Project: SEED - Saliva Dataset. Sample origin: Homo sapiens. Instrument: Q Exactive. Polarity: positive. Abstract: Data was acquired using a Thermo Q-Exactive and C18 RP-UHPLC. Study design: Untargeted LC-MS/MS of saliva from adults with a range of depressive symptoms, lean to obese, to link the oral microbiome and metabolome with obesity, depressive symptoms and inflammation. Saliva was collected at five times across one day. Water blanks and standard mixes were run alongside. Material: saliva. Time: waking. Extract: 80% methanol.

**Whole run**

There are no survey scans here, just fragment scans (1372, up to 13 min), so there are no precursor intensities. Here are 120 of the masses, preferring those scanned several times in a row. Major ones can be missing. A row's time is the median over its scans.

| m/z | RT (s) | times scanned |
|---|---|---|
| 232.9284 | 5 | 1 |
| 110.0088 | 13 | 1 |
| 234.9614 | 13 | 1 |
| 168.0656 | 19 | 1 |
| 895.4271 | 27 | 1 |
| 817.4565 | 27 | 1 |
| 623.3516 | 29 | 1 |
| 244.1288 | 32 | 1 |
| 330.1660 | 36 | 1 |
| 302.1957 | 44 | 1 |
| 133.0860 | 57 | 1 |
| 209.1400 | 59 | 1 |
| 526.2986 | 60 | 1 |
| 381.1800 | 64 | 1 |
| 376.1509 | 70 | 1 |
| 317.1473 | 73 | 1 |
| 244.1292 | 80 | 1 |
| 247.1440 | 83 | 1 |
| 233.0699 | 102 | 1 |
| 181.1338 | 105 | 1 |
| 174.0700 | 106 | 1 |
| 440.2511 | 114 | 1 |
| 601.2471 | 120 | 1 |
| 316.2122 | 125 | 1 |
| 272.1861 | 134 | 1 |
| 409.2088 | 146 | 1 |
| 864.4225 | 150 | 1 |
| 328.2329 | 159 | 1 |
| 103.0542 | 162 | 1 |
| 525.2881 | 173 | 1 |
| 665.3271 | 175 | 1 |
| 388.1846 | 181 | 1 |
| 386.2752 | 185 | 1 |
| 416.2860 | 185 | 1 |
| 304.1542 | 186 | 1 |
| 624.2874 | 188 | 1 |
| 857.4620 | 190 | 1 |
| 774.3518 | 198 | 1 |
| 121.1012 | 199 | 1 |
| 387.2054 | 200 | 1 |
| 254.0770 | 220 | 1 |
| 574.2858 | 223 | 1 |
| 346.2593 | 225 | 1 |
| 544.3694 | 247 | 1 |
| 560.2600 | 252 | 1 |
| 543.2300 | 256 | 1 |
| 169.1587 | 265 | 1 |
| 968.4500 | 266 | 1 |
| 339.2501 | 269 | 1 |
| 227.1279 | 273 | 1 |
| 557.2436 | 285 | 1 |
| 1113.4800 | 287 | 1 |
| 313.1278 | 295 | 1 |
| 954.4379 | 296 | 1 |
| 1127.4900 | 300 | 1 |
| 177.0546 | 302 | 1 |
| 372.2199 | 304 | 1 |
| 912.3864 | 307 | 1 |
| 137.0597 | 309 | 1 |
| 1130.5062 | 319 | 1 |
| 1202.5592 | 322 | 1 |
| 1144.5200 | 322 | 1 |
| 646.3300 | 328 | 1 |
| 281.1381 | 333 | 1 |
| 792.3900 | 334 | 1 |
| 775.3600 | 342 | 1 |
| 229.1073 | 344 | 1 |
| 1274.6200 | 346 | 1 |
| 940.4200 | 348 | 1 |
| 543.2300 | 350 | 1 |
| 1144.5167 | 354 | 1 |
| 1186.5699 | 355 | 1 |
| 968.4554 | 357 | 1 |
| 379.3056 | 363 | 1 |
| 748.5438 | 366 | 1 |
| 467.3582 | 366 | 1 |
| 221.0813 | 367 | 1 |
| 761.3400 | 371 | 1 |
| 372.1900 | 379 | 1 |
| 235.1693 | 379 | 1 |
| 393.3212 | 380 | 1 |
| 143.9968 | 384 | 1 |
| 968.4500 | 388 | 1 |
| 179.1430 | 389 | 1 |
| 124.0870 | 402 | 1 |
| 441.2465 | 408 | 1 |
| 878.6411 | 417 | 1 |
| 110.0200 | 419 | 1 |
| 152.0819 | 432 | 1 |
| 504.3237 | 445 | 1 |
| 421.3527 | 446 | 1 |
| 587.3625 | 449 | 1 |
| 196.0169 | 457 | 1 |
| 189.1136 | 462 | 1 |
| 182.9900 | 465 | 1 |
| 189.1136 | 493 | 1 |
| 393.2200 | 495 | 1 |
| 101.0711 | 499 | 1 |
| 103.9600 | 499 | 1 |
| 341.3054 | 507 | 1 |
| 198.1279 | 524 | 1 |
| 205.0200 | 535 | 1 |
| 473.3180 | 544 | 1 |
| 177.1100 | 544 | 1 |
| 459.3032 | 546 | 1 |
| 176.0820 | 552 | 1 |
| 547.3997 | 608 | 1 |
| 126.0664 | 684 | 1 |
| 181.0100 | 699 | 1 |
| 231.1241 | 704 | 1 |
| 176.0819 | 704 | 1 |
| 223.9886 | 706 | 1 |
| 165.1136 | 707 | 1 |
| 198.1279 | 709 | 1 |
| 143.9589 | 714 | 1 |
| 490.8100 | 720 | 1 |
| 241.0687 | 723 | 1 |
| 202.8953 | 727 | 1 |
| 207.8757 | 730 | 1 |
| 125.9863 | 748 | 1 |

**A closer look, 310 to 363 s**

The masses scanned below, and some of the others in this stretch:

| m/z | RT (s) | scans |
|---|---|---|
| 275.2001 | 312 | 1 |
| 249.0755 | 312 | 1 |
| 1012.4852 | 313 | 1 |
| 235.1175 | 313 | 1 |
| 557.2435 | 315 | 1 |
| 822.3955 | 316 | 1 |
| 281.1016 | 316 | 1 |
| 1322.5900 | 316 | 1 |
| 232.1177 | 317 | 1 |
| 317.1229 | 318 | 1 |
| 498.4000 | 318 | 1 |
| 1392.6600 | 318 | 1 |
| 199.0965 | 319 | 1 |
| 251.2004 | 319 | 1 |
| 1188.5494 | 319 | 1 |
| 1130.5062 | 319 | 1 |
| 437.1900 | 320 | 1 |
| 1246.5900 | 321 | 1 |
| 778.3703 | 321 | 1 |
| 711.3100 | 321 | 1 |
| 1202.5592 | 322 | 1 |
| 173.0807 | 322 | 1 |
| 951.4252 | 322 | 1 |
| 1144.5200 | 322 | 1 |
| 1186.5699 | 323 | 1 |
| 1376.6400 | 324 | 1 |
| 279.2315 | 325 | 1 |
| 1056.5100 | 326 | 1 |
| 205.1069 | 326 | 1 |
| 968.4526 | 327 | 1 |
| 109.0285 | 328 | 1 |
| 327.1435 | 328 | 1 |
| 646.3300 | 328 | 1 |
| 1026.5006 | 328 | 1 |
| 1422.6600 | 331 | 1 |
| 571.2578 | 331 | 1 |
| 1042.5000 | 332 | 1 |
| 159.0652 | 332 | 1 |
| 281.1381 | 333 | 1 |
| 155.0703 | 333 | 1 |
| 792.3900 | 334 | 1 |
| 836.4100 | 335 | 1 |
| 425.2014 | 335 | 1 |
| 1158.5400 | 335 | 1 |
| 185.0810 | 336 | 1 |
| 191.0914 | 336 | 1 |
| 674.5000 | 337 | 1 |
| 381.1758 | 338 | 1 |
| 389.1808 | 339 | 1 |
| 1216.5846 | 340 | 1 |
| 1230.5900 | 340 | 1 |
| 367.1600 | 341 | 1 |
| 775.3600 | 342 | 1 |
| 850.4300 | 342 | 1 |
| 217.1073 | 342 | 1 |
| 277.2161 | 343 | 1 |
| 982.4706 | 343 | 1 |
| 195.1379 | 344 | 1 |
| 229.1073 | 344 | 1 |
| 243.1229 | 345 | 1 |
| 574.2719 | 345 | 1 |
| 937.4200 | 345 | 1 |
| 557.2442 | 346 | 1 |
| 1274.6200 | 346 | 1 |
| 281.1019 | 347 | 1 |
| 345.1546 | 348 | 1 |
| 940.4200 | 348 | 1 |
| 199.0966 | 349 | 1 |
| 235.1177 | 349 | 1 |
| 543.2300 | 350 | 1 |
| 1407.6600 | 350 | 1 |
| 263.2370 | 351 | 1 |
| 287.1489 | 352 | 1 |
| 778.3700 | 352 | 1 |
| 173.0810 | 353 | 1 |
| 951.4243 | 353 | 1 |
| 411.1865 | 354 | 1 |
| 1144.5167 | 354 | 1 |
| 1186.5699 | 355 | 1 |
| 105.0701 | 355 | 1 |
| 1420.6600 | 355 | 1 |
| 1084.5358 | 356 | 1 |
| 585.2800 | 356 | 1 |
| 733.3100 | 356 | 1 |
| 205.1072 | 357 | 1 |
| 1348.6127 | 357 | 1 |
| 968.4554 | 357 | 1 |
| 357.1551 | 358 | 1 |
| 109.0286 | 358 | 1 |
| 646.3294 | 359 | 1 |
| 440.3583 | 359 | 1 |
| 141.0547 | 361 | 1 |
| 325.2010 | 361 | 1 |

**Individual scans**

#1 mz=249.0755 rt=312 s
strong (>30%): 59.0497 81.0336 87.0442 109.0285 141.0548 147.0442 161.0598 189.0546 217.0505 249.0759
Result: Composition C13H13O5+; not identified further. Confidence 0.93.
Fragment ions:
- 59.0497 = C3H7O+
- 81.0336 = C5H5O+
- 87.0442 = C4H7O2+
- 109.0285 = C6H5O2+
- 141.0548 = C7H9O3+
- 147.0442 = C9H7O2+
- 161.0598 = C10H9O2+
- 189.0546 = C11H9O3+
- 217.0505 = C12H9O4+
- 249.0759 = C13H13O5+ (precursor)

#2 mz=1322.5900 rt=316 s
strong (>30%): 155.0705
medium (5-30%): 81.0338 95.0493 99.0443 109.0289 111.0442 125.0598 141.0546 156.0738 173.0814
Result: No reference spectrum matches. No confident formula. Low-mass fragments fit 155.0705 C8H11O3+, 141.0546 C7H9O3+, 125.0598 C7H9O2+, 111.0442 C6H7O2+, 109.0289 C6H5O2+, 99.0443 C5H7O2+, 95.0493 C6H7O+, 81.0338 C5H5O+.

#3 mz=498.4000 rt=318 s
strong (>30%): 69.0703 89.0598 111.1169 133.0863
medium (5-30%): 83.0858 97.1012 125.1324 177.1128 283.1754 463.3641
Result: C25H56NO8+; most likely C25H52O8 as [M+NH4]+. No structure assigned. Confidence 0.99.
Structure candidates for C25H52O8 [M+NH4]+, most likely first:
- CCCCCCCCCCCC(O)COCCOCCOCCOCCOCCOCCO (in silico): 0.08
- CCCCCCCCCCC(O)CCOCCOCCOCCOCCOCCOCCO (in silico): 0.05
- not listed: 0.87
Fragment ions:
- 69.0703 = C5H9+
- 83.0858 = C6H11+
- 89.0598 = C4H9O2+
- 97.1012 = C7H13+
- 111.1169 = C8H15+
- 125.1324 = C9H17+
- 133.0863 = C6H13O3+
- 177.1128 = C8H17O4+
- 283.1754 = C12H27O7+
- 463.3641 = C25H51O7+

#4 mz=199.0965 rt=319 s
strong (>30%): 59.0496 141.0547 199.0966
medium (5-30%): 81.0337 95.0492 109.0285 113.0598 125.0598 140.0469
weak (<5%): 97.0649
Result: Composition C10H15O4+; not identified further. Confidence 0.99.
Fragment ions:
- 59.0496 = C3H7O+
- 81.0337 = C5H5O+
- 95.0492 = C6H7O+
- 97.0649 = C6H9O+
- 109.0285 = C6H5O2+
- 113.0598 = C6H9O2+
- 125.0598 = C7H9O2+
- 140.0469 = C7H8O3+•
- 141.0547 = C7H9O3+
- 199.0966 = C10H15O4+ (precursor)

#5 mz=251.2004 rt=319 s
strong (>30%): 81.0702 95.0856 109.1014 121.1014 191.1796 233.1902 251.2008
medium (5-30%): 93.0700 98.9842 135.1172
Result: Sclareolide, C16H26O2, [M+H]+, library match (level 2). SMILES CC1(C)CCCC2(C)C1CCC1(C)OC(=O)CC12.
Fragment ions:
- 81.0702 = C6H9+
- 93.0700 = C7H9+
- 95.0856 = C7H11+
- 109.1014 = C8H13+
- 121.1014 = C9H13+
- 135.1172 = C10H15+
- 191.1796 = C14H23+
- 233.1902 = C16H25O+
- 251.2008 = C16H27O2+ (precursor)

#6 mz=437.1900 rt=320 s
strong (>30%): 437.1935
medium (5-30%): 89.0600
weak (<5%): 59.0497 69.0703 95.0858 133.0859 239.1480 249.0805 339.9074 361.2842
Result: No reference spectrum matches. No confident formula. Low-mass fragments fit 133.0859 C6H13O3+, 95.0858 C7H11+, 89.0600 C4H9O2+, 69.0703 C5H9+, 59.0497 C3H7O+.

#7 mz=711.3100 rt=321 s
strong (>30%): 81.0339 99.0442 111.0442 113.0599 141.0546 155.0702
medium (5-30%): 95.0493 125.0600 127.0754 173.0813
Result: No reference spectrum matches. Tentative formulas, best first: C31H51O18+ 0.43. Low-mass fragments fit 155.0702 C8H11O3+, 141.0546 C7H9O3+, 127.0754 C7H11O2+, 125.0600 C7H9O2+, 113.0599 C6H9O2+, 111.0442 C6H7O2+, 99.0442 C5H7O2+, 95.0493 C6H7O+, 81.0339 C5H5O+.

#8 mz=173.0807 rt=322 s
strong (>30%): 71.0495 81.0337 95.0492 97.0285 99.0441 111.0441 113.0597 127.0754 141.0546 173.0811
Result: Composition C8H13O4+; not identified further. Confidence 1.00.
Fragment ions:
- 71.0495 = C4H7O+
- 81.0337 = C5H5O+
- 95.0492 = C6H7O+
- 97.0285 = C5H5O2+
- 99.0441 = C5H7O2+
- 111.0441 = C6H7O2+
- 113.0597 = C6H9O2+
- 127.0754 = C7H11O2+
- 141.0546 = C7H9O3+
- 173.0811 = C8H13O4+ (precursor)

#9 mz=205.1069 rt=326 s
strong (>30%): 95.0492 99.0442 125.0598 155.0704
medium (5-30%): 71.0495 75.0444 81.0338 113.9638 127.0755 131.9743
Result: Composition C9H17O5+; not identified further. Confidence 0.99.
Fragment ions:
- 71.0495 = C4H7O+
- 75.0444 = C3H7O2+
- 81.0338 = C5H5O+
- 95.0492 = C6H7O+
- 99.0442 = C5H7O2+
- 125.0598 = C7H9O2+
- 127.0755 = C7H11O2+
- 155.0704 = C8H11O3+

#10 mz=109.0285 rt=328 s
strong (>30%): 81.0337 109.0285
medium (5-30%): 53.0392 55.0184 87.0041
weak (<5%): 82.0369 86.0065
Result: Composition C6H5O2+; not identified further. Confidence 1.00.
Fragment ions:
- 53.0392 = C4H5+
- 55.0184 = C3H3O+
- 81.0337 = C5H5O+
- 109.0285 = C6H5O2+ (precursor)

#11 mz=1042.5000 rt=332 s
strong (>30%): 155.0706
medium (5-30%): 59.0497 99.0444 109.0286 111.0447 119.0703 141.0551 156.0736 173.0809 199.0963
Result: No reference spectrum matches. No confident formula. Low-mass fragments fit 155.0706 C8H11O3+, 141.0551 C7H9O3+, 119.0703 C5H11O3+, 111.0447 C6H7O2+, 109.0286 C6H5O2+, 99.0444 C5H7O2+, 59.0497 C3H7O+.

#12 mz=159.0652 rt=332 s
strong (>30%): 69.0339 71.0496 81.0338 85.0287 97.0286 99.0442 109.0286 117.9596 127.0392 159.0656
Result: Composition C7H11O4+; not identified further. Confidence 0.99.
Fragment ions:
- 69.0339 = C4H5O+
- 71.0496 = C4H7O+
- 81.0338 = C5H5O+
- 85.0287 = C4H5O2+
- 97.0286 = C5H5O2+
- 99.0442 = C5H7O2+
- 109.0286 = C6H5O2+
- 127.0392 = C6H7O3+
- 159.0656 = C7H11O4+ (precursor)

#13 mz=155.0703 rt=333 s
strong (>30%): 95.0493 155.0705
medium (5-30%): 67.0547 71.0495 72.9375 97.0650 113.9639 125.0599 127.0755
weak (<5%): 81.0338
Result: Composition C8H11O3+; not identified further. May be an in-source fragment. Confidence 1.00.
Fragment ions:
- 67.0547 = C5H7+
- 71.0495 = C4H7O+
- 81.0338 = C5H5O+
- 95.0493 = C6H7O+
- 97.0650 = C6H9O+
- 125.0599 = C7H9O2+
- 127.0755 = C7H11O2+
- 155.0705 = C8H11O3+ (precursor)

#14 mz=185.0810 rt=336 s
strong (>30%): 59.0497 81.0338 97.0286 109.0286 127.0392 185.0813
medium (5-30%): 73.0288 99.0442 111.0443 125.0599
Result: Composition C9H13O4+; not identified further. Confidence 0.99.
Fragment ions:
- 59.0497 = C3H7O+
- 73.0288 = C3H5O2+
- 81.0338 = C5H5O+
- 97.0286 = C5H5O2+
- 99.0442 = C5H7O2+
- 109.0286 = C6H5O2+
- 111.0443 = C6H7O2+
- 125.0599 = C7H9O2+
- 127.0392 = C6H7O3+
- 185.0813 = C9H13O4+ (precursor)

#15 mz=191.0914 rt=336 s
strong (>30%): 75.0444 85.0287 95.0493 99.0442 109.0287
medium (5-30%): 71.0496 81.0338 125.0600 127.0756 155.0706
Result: Composition C8H15O5+; not identified further. Confidence 1.00.
Structure candidates, most likely first:
- 2,3-dimethoxy-6,8-dioxabicyclo[3.2.1]octan-4-ol, COC1C2COC(O2)C(O)C1OC as [M+H]+: 0.10
- COCC1OC(O)C(OC)C(O)C1O as [M+H-H2O]+: 0.09
- not listed: 0.81
Fragment ions:
- 71.0496 = C4H7O+
- 75.0444 = C3H7O2+
- 81.0338 = C5H5O+
- 85.0287 = C4H5O2+
- 95.0493 = C6H7O+
- 99.0442 = C5H7O2+
- 109.0287 = C6H5O2+
- 125.0600 = C7H9O2+
- 127.0756 = C7H11O2+
- 155.0706 = C8H11O3+

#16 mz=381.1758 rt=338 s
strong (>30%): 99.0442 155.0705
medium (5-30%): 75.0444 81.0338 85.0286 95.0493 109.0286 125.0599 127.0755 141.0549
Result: Composition C16H29O10+; not identified further. Confidence 0.98.
Fragment ions:
- 75.0444 = C3H7O2+
- 81.0338 = C5H5O+
- 85.0286 = C4H5O2+
- 95.0493 = C6H7O+
- 99.0442 = C5H7O2+
- 109.0286 = C6H5O2+
- 125.0599 = C7H9O2+
- 127.0755 = C7H11O2+
- 141.0549 = C7H9O3+
- 155.0705 = C8H11O3+

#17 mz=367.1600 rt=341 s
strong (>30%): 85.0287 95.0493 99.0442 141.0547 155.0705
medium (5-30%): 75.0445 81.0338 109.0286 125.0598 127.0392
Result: Tentative composition C15H27O10+. Confidence 0.88.
Fragment ions:
- 75.0445 = C3H7O2+
- 81.0338 = C5H5O+
- 85.0287 = C4H5O2+
- 95.0493 = C6H7O+
- 99.0442 = C5H7O2+
- 109.0286 = C6H5O2+
- 125.0598 = C7H9O2+
- 127.0392 = C6H7O3+
- 141.0547 = C7H9O3+
- 155.0705 = C8H11O3+

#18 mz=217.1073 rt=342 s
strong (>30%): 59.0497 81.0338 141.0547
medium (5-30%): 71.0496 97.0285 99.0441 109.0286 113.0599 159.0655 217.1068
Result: Composition C10H17O5+; not identified further. Confidence 0.93.
Fragment ions:
- 59.0497 = C3H7O+
- 71.0496 = C4H7O+
- 81.0338 = C5H5O+
- 97.0285 = C5H5O2+
- 99.0441 = C5H7O2+
- 109.0286 = C6H5O2+
- 113.0599 = C6H9O2+
- 141.0547 = C7H9O3+
- 159.0655 = C7H11O4+
- 217.1068 = C10H17O5+ (precursor)

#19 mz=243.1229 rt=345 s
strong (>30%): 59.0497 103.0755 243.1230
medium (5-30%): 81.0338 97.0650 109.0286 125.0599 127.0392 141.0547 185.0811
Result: Composition C12H19O5+; not identified further. Confidence 0.99.
Fragment ions:
- 59.0497 = C3H7O+
- 81.0338 = C5H5O+
- 97.0650 = C6H9O+
- 103.0755 = C5H11O2+
- 109.0286 = C6H5O2+
- 125.0599 = C7H9O2+
- 127.0392 = C6H7O3+
- 141.0547 = C7H9O3+
- 185.0811 = C9H13O4+
- 243.1230 = C12H19O5+ (precursor)

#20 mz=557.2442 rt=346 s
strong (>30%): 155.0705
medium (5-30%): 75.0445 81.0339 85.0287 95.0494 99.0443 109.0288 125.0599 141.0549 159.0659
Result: Composition C23H41O15+; not identified further. Confidence 0.97.
Fragment ions:
- 75.0445 = C3H7O2+
- 81.0339 = C5H5O+
- 85.0287 = C4H5O2+
- 95.0494 = C6H7O+
- 99.0443 = C5H7O2+
- 109.0288 = C6H5O2+
- 125.0599 = C7H9O2+
- 141.0549 = C7H9O3+
- 155.0705 = C8H11O3+
- 159.0659 = C7H11O4+

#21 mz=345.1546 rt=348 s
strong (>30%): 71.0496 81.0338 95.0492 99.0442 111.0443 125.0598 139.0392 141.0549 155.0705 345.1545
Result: Composition C16H25O8+; not identified further. Confidence 0.93.
Fragment ions:
- 71.0496 = C4H7O+
- 81.0338 = C5H5O+
- 95.0492 = C6H7O+
- 99.0442 = C5H7O2+
- 111.0443 = C6H7O2+
- 125.0598 = C7H9O2+
- 139.0392 = C7H7O3+
- 141.0549 = C7H9O3+
- 155.0705 = C8H11O3+
- 345.1545 = C16H25O8+ (precursor)

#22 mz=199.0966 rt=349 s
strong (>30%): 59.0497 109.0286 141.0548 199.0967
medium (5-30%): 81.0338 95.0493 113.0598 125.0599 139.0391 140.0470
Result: Composition C10H15O4+; not identified further. Confidence 0.99.
Fragment ions:
- 59.0497 = C3H7O+
- 81.0338 = C5H5O+
- 95.0493 = C6H7O+
- 109.0286 = C6H5O2+
- 113.0598 = C6H9O2+
- 125.0599 = C7H9O2+
- 139.0391 = C7H7O3+
- 140.0470 = C7H8O3+•
- 141.0548 = C7H9O3+
- 199.0967 = C10H15O4+ (precursor)

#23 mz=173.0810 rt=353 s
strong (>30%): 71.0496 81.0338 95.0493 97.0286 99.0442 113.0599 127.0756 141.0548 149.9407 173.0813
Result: Composition C8H13O4+; not identified further. Confidence 1.00.
Fragment ions:
- 71.0496 = C4H7O+
- 81.0338 = C5H5O+
- 95.0493 = C6H7O+
- 97.0286 = C5H5O2+
- 99.0442 = C5H7O2+
- 113.0599 = C6H9O2+
- 127.0756 = C7H11O2+
- 141.0548 = C7H9O3+
- 173.0813 = C8H13O4+ (precursor)

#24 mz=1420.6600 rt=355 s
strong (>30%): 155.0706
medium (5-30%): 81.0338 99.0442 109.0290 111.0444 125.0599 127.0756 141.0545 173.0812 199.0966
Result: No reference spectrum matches. No confident formula. Low-mass fragments fit 173.0812 C8H13O4+, 155.0706 C8H11O3+, 127.0756 C7H11O2+, 125.0599 C7H9O2+, 111.0444 C6H7O2+, 109.0290 C6H5O2+, 99.0442 C5H7O2+, 81.0338 C5H5O+.

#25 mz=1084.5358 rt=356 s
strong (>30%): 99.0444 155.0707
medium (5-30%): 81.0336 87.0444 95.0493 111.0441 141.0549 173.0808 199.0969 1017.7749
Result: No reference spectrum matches. No confident formula. Low-mass fragments fit 155.0707 C8H11O3+, 141.0549 C7H9O3+, 111.0441 C6H7O2+, 99.0444 C5H7O2+, 95.0493 C6H7O+, 87.0444 C4H7O2+, 81.0336 C5H5O+.

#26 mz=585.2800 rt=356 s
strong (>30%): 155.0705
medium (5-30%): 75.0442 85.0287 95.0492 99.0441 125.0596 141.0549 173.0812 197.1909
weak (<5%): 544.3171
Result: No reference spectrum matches. Tentative formulas, best first: C31H41N2O9+ 0.21. Low-mass fragments fit 173.0812 C8H13O4+, 155.0705 C8H11O3+, 141.0549 C7H9O3+, 125.0596 C7H9O2+, 99.0441 C5H7O2+, 95.0492 C6H7O+, 85.0287 C4H5O2+, 75.0442 C3H7O2+.

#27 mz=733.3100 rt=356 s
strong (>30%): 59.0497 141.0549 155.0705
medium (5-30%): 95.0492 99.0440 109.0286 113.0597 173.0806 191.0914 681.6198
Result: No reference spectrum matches. Tentative formulas, best first: C41H46N2NaO9+ 0.10. Low-mass fragments fit 155.0705 C8H11O3+, 141.0549 C7H9O3+, 113.0597 C6H9O2+, 109.0286 C6H5O2+, 99.0440 C5H7O2+, 95.0492 C6H7O+, 59.0497 C3H7O+.

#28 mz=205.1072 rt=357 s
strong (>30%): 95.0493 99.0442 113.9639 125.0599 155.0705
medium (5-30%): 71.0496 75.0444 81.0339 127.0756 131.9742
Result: Composition C9H17O5+; not identified further. Confidence 0.99.
Fragment ions:
- 71.0496 = C4H7O+
- 75.0444 = C3H7O2+
- 81.0339 = C5H5O+
- 95.0493 = C6H7O+
- 99.0442 = C5H7O2+
- 125.0599 = C7H9O2+
- 127.0756 = C7H11O2+
- 155.0705 = C8H11O3+

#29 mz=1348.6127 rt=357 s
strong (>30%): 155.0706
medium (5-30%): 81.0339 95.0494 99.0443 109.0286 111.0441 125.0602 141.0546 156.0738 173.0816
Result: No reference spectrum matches. No confident formula. Low-mass fragments fit 155.0706 C8H11O3+, 141.0546 C7H9O3+, 125.0602 C7H9O2+, 111.0441 C6H7O2+, 109.0286 C6H5O2+, 99.0443 C5H7O2+, 95.0494 C6H7O+, 81.0339 C5H5O+.

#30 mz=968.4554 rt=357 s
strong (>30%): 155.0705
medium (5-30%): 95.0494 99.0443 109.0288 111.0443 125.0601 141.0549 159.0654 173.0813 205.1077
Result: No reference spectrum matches. No confident formula. Low-mass fragments fit 159.0654 C7H11O4+, 155.0705 C8H11O3+, 141.0549 C7H9O3+, 125.0601 C7H9O2+, 111.0443 C6H7O2+, 109.0288 C6H5O2+, 99.0443 C5H7O2+, 95.0494 C6H7O+.

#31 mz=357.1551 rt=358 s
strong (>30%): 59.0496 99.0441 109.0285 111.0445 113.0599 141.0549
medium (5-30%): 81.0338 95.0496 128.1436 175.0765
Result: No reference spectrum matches. No confident formula. Low-mass fragments fit 141.0549 C7H9O3+, 128.1436 C8H18N+, 113.0599 C6H9O2+, 111.0445 C6H7O2+, 109.0285 C6H5O2+, 99.0441 C5H7O2+, 95.0496 C6H7O+, 81.0338 C5H5O+, 59.0496 C3H7O+.

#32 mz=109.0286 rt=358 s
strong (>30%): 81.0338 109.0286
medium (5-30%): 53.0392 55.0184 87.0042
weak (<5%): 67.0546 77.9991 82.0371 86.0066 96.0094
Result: Composition C6H5O2+; not identified further. Confidence 1.00.
Structure candidates, most likely first:
- 1,4-benzoquinone, O=C1C=CC(=O)C=C1 as [M+H]+: 0.27
- 5-Hydroxymethyl-2-furancarboxaldehyde, O=Cc1ccc(CO)o1 as [M+H-H2O]+: 0.10
- 1,2-Benzoquinone, O=C1C=CC=CC1=O as [M+H]+: 0.06
- not listed: 0.57
Fragment ions:
- 53.0392 = C4H5+
- 55.0184 = C3H3O+
- 81.0338 = C5H5O+
- 109.0286 = C6H5O2+ (precursor)

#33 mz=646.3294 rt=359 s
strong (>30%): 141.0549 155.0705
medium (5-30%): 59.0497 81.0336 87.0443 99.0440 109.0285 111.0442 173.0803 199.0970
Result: Tentative composition C27H52NO16+. Confidence 0.74.
Fragment ions:
- 59.0497 = C3H7O+
- 81.0336 = C5H5O+
- 87.0443 = C4H7O2+
- 99.0440 = C5H7O2+
- 109.0285 = C6H5O2+
- 111.0442 = C6H7O2+
- 141.0549 = C7H9O3+
- 155.0705 = C8H11O3+
- 173.0803 = C8H13O4+
- 199.0970 = C10H15O4+

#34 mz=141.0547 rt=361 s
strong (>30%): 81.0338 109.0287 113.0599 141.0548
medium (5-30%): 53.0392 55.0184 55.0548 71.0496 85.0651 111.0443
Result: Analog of 2,3,4-Trihydroxybenzaldehyde (O=Cc1ccc(O)c(O)c1O); mass difference -13.9793, +H2 -O. So [M+H]+ of C7H8O3. Treat the relationship as a lead only.
Fragment ions:
- 53.0392 = C4H5+
- 81.0338 = C5H5O+
- 109.0287 = C6H5O2+
- 113.0599 = C6H9O2+
- 141.0548 = C7H9O3+ (precursor)

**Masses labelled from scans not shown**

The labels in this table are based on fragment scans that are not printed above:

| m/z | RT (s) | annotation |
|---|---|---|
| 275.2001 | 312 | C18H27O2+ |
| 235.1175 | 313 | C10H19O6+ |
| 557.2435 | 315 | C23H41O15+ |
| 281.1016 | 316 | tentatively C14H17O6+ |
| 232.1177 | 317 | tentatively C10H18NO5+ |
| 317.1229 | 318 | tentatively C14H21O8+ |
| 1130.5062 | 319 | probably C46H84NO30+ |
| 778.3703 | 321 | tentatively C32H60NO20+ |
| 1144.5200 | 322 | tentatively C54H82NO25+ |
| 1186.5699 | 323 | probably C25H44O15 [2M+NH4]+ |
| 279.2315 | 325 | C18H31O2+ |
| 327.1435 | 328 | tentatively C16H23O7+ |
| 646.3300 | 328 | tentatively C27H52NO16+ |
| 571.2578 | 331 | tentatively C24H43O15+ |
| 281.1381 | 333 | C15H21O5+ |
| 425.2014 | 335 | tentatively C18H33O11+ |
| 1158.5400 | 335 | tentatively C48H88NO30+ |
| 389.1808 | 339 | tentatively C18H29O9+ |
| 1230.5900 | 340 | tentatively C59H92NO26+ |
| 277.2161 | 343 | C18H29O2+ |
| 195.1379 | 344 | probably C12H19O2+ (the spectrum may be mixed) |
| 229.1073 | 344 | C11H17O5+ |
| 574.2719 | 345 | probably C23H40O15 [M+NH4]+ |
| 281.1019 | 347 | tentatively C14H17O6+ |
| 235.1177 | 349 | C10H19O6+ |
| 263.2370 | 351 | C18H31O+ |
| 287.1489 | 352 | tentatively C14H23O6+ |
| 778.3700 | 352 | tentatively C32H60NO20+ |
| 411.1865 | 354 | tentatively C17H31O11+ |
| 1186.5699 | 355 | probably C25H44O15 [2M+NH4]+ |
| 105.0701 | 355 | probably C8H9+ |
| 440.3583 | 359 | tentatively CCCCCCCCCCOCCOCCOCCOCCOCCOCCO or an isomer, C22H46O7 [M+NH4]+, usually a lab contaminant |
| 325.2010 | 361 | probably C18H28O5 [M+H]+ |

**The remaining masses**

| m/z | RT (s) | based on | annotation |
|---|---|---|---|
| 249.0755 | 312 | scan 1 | C13H13O5+ |
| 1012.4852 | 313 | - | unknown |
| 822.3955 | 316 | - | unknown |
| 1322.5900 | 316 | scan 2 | unknown |
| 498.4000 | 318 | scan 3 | probably C25H52O8 [M+NH4]+ |
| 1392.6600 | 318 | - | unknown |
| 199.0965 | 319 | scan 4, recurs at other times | C10H15O4+ (perhaps background, or a peak's tail) |
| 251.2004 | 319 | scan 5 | putatively Sclareolide, C16H26O2 [M+H]+ |
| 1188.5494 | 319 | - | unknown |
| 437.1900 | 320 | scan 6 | unknown |
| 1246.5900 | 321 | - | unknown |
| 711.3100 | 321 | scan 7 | unknown |
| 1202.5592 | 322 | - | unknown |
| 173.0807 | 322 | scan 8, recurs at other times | C8H13O4+ (perhaps background, or a peak's tail) |
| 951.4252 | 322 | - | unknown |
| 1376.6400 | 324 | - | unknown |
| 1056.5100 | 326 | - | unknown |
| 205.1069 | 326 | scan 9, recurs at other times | C9H17O5+ (perhaps background, or a peak's tail) |
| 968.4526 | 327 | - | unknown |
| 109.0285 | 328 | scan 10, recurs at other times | C6H5O2+ (perhaps background, or a peak's tail) |
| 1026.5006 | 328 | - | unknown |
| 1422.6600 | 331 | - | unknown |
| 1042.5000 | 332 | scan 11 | unknown |
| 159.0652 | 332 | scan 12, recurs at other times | C7H11O4+ (perhaps background, or a peak's tail) |
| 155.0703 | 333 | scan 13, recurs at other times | C8H11O3+ (perhaps background, or a peak's tail) |
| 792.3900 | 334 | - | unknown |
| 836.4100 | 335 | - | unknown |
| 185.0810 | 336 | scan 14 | C9H13O4+ |
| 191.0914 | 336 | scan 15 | C8H15O5+ |
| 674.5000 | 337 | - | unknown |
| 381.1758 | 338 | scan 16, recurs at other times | C16H29O10+ (perhaps background, or a peak's tail) |
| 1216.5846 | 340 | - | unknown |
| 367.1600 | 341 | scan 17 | tentatively C15H27O10+ |
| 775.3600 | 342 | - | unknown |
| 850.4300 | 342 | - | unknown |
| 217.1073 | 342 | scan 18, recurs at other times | C10H17O5+ (perhaps background, or a peak's tail) |
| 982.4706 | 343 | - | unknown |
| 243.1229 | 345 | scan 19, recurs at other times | C12H19O5+ (perhaps background, or a peak's tail) |
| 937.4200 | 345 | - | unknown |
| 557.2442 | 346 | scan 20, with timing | probably [M+H]+ of the molecule that gives 574.2719 (C23H40O15) |
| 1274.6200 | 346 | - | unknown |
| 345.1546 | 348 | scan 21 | C16H25O8+ |
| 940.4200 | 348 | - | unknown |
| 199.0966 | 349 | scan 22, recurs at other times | C10H15O4+ (perhaps background, or a peak's tail) |
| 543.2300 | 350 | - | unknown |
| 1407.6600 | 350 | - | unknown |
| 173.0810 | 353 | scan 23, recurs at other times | C8H13O4+ (perhaps background, or a peak's tail) |
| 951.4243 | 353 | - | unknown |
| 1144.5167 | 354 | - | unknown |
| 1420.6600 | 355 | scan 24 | unknown |
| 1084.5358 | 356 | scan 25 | unknown |
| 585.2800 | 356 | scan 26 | unknown |
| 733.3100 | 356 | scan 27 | unknown |
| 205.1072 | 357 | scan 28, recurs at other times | C9H17O5+ (perhaps background, or a peak's tail) |
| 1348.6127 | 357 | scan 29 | unknown |
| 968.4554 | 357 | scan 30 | unknown |
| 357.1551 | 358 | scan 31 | unknown |
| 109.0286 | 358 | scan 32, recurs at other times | C6H5O2+ (perhaps background, or a peak's tail) |
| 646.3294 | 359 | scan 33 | tentatively C27H52NO16+ |
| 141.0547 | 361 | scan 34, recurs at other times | probably C7H8O3 [M+H]+ (perhaps background, or a peak's tail) |

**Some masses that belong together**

- At 345 s, 2 masses probably come from one molecule, C23H40O15: 574.2719 [M+NH4]+ and 557.2442 [M+H]+.